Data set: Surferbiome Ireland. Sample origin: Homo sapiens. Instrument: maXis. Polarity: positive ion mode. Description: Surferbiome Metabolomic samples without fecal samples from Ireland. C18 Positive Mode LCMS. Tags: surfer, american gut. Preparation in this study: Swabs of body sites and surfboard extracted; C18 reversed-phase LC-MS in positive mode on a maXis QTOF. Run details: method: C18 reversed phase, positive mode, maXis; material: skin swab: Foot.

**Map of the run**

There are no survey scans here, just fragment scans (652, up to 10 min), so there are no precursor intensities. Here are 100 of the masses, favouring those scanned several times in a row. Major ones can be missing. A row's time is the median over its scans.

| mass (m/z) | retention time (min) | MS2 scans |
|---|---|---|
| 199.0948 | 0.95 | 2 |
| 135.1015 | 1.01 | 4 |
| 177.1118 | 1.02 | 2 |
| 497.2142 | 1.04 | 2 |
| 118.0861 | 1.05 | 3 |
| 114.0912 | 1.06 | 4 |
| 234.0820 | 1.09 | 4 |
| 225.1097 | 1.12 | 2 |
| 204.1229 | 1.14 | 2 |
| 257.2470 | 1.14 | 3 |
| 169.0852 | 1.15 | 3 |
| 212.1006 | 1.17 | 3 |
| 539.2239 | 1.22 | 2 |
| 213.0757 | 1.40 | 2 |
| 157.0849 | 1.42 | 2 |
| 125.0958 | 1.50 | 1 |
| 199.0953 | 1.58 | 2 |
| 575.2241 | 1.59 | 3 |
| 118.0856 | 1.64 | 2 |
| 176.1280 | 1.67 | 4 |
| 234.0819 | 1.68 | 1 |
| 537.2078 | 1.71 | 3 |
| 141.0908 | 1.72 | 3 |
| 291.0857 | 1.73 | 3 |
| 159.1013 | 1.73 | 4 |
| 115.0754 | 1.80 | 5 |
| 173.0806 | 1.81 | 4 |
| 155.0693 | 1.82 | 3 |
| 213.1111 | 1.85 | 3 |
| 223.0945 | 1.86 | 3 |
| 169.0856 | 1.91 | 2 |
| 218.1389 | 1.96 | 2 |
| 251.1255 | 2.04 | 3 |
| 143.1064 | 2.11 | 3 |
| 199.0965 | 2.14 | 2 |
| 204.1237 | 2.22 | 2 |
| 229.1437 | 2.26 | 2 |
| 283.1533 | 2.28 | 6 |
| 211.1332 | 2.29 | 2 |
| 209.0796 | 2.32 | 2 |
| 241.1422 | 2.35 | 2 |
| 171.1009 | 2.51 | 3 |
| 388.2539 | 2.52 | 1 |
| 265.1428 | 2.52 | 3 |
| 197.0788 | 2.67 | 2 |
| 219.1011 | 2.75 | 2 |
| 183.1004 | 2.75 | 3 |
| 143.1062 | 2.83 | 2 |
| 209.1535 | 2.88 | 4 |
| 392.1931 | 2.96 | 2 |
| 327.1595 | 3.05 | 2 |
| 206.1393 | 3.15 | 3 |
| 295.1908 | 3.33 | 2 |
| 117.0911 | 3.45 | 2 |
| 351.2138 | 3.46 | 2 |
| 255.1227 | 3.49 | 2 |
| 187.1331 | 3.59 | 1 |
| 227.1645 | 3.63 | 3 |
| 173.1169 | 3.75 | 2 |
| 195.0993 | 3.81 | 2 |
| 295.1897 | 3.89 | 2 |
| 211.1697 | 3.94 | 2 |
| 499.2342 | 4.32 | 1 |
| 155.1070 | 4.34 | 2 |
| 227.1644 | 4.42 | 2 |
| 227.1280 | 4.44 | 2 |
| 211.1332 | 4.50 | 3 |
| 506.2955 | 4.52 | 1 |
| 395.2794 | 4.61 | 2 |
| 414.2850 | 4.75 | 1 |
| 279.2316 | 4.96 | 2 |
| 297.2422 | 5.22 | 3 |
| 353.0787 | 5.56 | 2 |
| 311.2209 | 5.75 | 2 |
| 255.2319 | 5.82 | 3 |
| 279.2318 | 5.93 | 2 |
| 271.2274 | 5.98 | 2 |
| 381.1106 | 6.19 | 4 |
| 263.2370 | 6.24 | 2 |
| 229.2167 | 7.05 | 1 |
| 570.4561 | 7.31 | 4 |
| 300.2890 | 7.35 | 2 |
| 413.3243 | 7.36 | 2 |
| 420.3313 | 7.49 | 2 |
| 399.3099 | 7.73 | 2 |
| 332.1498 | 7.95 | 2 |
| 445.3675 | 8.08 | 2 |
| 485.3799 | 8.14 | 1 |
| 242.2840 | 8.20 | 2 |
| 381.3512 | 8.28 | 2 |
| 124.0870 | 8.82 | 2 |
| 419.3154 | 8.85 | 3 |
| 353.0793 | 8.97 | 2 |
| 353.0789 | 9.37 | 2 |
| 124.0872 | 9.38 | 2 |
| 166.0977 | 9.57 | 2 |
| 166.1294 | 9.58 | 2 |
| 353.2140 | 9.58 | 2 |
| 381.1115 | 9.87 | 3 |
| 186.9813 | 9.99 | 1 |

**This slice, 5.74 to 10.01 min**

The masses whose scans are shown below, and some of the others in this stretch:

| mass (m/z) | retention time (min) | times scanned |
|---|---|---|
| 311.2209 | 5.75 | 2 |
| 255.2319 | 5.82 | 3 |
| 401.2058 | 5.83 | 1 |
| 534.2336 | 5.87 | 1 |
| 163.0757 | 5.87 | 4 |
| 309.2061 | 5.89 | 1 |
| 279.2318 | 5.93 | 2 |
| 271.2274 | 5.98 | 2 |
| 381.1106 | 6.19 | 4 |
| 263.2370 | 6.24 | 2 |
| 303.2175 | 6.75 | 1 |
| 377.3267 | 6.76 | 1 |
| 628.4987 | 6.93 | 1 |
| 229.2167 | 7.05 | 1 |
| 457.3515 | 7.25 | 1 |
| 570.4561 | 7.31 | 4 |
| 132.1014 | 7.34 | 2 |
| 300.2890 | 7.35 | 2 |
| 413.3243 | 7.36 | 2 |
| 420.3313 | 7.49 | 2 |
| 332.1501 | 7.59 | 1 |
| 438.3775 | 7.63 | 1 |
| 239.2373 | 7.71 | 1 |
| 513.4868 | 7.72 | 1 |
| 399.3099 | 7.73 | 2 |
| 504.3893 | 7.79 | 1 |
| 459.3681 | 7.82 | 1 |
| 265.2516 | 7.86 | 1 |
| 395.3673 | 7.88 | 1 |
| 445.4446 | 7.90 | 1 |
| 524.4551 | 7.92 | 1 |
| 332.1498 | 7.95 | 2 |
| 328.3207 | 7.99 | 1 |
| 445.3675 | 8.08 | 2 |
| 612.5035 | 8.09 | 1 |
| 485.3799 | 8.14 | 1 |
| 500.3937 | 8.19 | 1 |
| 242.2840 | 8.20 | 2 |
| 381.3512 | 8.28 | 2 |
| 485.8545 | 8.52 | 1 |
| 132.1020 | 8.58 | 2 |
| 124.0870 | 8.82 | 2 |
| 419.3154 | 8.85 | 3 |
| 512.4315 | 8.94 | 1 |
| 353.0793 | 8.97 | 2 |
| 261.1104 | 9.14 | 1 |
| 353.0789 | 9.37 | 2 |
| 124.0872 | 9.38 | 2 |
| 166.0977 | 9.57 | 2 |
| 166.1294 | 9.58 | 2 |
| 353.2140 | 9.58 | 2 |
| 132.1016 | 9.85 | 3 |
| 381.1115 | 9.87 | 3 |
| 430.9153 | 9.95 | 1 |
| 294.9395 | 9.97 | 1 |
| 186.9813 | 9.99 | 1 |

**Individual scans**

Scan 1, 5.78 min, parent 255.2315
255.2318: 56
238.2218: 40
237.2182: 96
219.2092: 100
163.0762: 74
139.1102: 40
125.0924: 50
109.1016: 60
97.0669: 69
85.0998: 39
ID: The ion is C16H31O2+. This scan alone may not settle the call. Much of the strong signal is not assigned to this ion.

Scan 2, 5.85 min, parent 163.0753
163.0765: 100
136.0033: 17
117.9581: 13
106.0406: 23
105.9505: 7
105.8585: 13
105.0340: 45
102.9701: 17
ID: The ion is C10H11O2+. Possibly formed in the source.
Fragment ions:
105.0340: C7H5O+ (loss of C3H6O)
106.0406: C7H6O+•
163.0765: C10H11O2+ (precursor)

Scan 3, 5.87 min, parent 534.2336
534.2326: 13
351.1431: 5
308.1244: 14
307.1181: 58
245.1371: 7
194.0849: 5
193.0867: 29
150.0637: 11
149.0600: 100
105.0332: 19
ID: Ion C27H36NO10+, likely [M+NH4]+ of C27H32O10; structure open. Likely class: Benzene and substituted derivatives.
Ranked candidates for C27H32O10 [M+NH4]+:
O=C(CCCC(=O)OCCOCCOC(=O)c1ccccc1)OCCOCCOC(=O)c1ccccc1 (in silico): 20%
not listed: 80%
Fragment ions:
105.0332: C7H5O+
149.0600: C9H9O2+
193.0867: C11H13O3+
245.1371: C12H21O5+
307.1181: C16H19O6+
351.1431: C18H23O7+
534.2326: C27H36NO10+ (precursor)

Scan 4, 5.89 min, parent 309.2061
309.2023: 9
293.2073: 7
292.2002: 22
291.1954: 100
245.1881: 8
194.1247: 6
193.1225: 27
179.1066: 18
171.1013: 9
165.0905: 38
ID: Ion C18H29O4+, likely [M+H]+ of C18H28O4; structure open.
Ranked candidates for C18H28O4 [M+H]+:
CCCc1oc(C(=O)CCCCCCCC(=O)O)c(C)c1C (in silico): 13%
not listed: 87%
Fragment ions:
165.0905: C10H13O2+
171.1013: C9H15O3+
179.1066: C11H15O2+
193.1225: C12H17O2+
291.1954: C18H27O3+ (loss of H2O)
309.2023: C18H29O4+ (precursor)

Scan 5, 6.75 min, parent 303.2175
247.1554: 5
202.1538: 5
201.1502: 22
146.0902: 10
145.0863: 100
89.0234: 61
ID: Ion C16H31O5+, likely [M+H]+ of C16H30O5; structure open. Likely class: Fatty Acyls.
Ranked candidates for C16H30O5 [M+H]+:
dibutyl 2-butoxybutanedioate, CCCCOC(=O)CC(OCCCC)C(=O)OCCCC: 50%
bis(2-methylpropyl) 2-(2-methylpropoxy)butanedioate, CC(C)COC(=O)CC(OCC(C)C)C(=O)OCC(C)C: 15%
not listed: 35%
Fragment ions:
89.0234: C3H5O3+
145.0863: C7H13O3+
247.1554: C12H23O5+ (loss of C4H8)

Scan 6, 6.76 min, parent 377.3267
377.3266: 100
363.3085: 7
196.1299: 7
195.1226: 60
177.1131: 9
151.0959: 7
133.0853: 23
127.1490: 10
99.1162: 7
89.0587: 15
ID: Ion C21H45O5+, likely [M+H]+ of C21H44O5; structure open. Likely class: Organooxygen compounds.
Ranked candidates for C21H44O5 [M+H]+:
2-[2-[2-(2-tridecoxyethoxy)ethoxy]ethoxy]ethanol, CCCCCCCCCCCCCOCCOCCOCCOCCO: 43%
2-[2-[2-[2-(11-methyldodecoxy)ethoxy]ethoxy]ethoxy]ethanol, CC(C)CCCCCCCCCCOCCOCCOCCOCCO: 5%
not listed: 52%
Fragment ions:
99.1162: C7H15+
127.1490: C9H19+
151.0959: C6H15O4+
195.1226: C8H19O5+
363.3085: C20H43O5+ (loss of CH2)
377.3266: C21H45O5+ (precursor)

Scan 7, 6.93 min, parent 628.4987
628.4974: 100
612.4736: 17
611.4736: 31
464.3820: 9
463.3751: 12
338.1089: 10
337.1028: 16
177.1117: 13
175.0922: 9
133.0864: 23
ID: Best ion formula, uncertain: C32H70NO10+.

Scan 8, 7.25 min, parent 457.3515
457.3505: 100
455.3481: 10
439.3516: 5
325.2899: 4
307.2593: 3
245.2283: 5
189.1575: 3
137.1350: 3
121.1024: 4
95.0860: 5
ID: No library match. No confident formula. Small ions: 95.0860 C7H11+.

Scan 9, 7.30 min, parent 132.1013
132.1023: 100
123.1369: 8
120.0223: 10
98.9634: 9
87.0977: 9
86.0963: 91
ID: Ion C6H14NO2+, likely [M+H]+ of C6H13NO2; structure open. Likely class: Carboxylic acids and derivatives.
Ranked candidates for C6H13NO2 [M+H]+:
Leucine, CC(C)CC(N)C(=O)O: 41%
Isoleucine, CCC(C)C(N)C(=O)O: 8%
not listed: 51%
Fragment ions:
86.0963: C5H12N+ (loss of CH2O2)
132.1023: C6H14NO2+ (precursor)

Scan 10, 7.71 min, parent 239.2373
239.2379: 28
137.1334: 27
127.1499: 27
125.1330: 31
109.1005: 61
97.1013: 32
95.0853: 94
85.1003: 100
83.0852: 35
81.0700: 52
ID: The ion is C16H31O+. Likely class: Fatty Acyls.
Fragment ions:
81.0700: C6H9+
83.0852: C6H11+
85.1003: C6H13+
95.0853: C7H11+
97.1013: C7H13+
109.1005: C8H13+
125.1330: C9H17+
137.1334: C10H17+
239.2379: C16H31O+ (precursor)

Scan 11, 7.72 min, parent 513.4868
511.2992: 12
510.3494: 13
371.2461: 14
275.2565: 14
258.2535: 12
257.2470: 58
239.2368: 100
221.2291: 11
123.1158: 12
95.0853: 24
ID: The ion is C32H65O4+.
Fragment ions:
95.0853: C7H11+
123.1158: C9H15+
239.2368: C16H31O+
257.2470: C16H33O2+
275.2565: C16H35O3+

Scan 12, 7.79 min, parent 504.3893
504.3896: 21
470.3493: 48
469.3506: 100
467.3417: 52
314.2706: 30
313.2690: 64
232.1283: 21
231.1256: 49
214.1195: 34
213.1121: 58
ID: Best ion formula, uncertain: C27H54NO7+. This scan alone may not settle the call.

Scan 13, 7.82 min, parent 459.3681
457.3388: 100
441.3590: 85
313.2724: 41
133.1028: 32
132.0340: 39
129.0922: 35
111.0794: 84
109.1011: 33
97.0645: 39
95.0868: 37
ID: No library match. No confident formula. Small ions: 109.1011 C8H13+.

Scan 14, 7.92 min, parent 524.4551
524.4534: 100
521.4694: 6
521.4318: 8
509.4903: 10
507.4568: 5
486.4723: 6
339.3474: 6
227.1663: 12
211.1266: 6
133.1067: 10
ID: Best ion formula, uncertain: C28H62NO7+. This scan alone may not settle the call.

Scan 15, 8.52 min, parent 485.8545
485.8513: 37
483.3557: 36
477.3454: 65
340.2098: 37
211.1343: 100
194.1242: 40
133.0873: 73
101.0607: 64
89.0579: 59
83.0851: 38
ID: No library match. No confident formula. Small ions: 101.0607 C5H9O2+, 83.0851 C6H11+.

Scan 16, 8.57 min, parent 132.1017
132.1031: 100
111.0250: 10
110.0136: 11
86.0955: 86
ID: Ion C6H14NO2+, likely [M+H]+ of C6H13NO2; structure open. Likely class: Carboxylic acids and derivatives.
Ranked candidates for C6H13NO2 [M+H]+:
Isoleucine, CCC(C)C(N)C(=O)O: 26%
Leucine, CC(C)CC(N)C(=O)O: 4%
not listed: 70%
Fragment ions:
86.0955: C5H12N+ (loss of CH2O2)
132.1031: C6H14NO2+ (precursor)

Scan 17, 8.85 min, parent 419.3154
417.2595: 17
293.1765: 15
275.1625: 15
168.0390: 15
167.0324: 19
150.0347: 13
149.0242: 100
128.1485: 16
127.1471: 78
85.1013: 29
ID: The ion is C26H43O4+. Likely class: Benzene and substituted derivatives.
Ranked candidates for C26H42O4 [M+H]+:
Diisononyl phthalate, CC(C)CCCCCCOC(=O)c1ccccc1C(=O)OCCCCCCC(C)C: 15%
Octyl decyl phthalate, CCCCCCCCCCOC(=O)c1ccccc1C(=O)OCCCCCCCC: 5%
Bis(3,5,5-trimethylhexyl) phthalate, CC(CCOC(=O)c1ccccc1C(=O)OCCC(C)CC(C)(C)C)CC(C)(C)C: 4%
bis(4,6-dimethylheptan-2-yl) benzene-1,2-dicarboxylate, CC(C)CC(C)CC(C)OC(=O)c1ccccc1C(=O)OC(C)CC(C)CC(C)C: 4%
not listed: 72%
Fragment ions:
85.1013: C6H13+
127.1471: C9H19+
149.0242: C8H5O3+
275.1625: C17H23O3+
293.1765: C17H25O4+

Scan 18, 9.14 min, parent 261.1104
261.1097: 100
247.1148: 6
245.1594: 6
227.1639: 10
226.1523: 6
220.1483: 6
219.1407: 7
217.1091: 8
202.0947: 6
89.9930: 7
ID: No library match. No confident formula.

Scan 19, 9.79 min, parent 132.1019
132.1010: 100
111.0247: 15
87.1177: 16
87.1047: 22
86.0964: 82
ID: Ion C6H14NO2+, likely [M+H]+ of C6H13NO2; structure open. Likely class: Carboxylic acids and derivatives.
Ranked candidates for C6H13NO2 [M+H]+:
Isoleucine, CCC(C)C(N)C(=O)O: 24%
Leucine, CC(C)CC(N)C(=O)O: 4%
not listed: 72%
Fragment ions:
86.0964: C5H12N+ (loss of CH2O2)
132.1010: C6H14NO2+ (precursor)

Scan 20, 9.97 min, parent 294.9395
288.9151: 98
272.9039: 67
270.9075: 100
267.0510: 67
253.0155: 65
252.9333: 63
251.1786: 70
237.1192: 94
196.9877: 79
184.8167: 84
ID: Reads as salt cluster ion. This scan alone may not settle the call.

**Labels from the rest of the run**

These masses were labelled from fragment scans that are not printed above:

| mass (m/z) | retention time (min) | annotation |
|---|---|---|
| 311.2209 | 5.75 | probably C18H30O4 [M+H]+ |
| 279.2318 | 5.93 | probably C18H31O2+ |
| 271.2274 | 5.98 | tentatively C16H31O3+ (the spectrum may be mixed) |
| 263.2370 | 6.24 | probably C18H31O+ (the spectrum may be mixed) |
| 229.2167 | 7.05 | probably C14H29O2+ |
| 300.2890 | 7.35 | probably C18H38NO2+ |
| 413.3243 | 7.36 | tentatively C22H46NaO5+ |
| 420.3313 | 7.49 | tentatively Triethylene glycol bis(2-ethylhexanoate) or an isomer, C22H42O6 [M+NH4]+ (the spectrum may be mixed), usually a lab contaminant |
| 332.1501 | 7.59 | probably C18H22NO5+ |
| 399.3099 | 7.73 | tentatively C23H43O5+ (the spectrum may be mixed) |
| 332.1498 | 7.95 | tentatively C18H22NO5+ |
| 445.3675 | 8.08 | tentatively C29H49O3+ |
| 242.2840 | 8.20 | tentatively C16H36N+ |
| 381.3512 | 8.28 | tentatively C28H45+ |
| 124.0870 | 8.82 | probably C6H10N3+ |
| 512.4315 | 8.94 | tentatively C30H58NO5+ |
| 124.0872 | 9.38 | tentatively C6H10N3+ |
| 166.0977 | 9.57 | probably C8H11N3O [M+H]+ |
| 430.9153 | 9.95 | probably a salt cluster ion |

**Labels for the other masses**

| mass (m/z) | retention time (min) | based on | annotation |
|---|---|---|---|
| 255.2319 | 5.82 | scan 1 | probably C16H31O2+ (the spectrum may be mixed) |
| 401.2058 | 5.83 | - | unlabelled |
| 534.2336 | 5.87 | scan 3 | probably C27H32O10 [M+NH4]+ |
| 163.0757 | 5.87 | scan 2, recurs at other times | C10H11O2+ (perhaps background, or a peak's tail) |
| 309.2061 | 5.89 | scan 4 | probably C18H28O4 [M+H]+ |
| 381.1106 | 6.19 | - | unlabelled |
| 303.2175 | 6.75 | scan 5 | probably C16H30O5 [M+H]+ |
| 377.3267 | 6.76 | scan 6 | probably C21H44O5 [M+H]+ |
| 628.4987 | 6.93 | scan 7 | tentatively C32H70NO10+ |
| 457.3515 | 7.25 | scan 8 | unlabelled |
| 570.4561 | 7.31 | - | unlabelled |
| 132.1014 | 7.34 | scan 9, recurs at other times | probably C6H13NO2 [M+H]+ (perhaps background, or a peak's tail) |
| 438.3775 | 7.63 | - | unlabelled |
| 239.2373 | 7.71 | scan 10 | C16H31O+ |
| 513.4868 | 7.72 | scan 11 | C32H65O4+ |
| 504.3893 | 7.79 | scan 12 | tentatively C27H54NO7+ |
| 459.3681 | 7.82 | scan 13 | unlabelled |
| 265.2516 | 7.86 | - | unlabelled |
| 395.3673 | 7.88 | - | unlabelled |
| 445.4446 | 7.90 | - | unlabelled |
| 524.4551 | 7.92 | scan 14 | tentatively C28H62NO7+ |
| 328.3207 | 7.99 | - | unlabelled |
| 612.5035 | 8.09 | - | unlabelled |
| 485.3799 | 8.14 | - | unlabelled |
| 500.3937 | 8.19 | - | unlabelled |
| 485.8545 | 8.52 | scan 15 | unlabelled |
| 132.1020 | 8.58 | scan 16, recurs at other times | probably C6H13NO2 [M+H]+ (perhaps background, or a peak's tail) |
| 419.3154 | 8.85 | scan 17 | C26H43O4+ |
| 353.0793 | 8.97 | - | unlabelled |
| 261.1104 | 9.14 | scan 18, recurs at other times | unlabelled (perhaps background, or a peak's tail) |
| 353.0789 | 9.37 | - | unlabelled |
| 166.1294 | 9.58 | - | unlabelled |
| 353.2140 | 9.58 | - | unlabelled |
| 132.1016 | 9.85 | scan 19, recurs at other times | probably C6H13NO2 [M+H]+ (perhaps background, or a peak's tail) |
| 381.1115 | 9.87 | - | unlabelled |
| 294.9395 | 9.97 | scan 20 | probably a salt cluster ion |
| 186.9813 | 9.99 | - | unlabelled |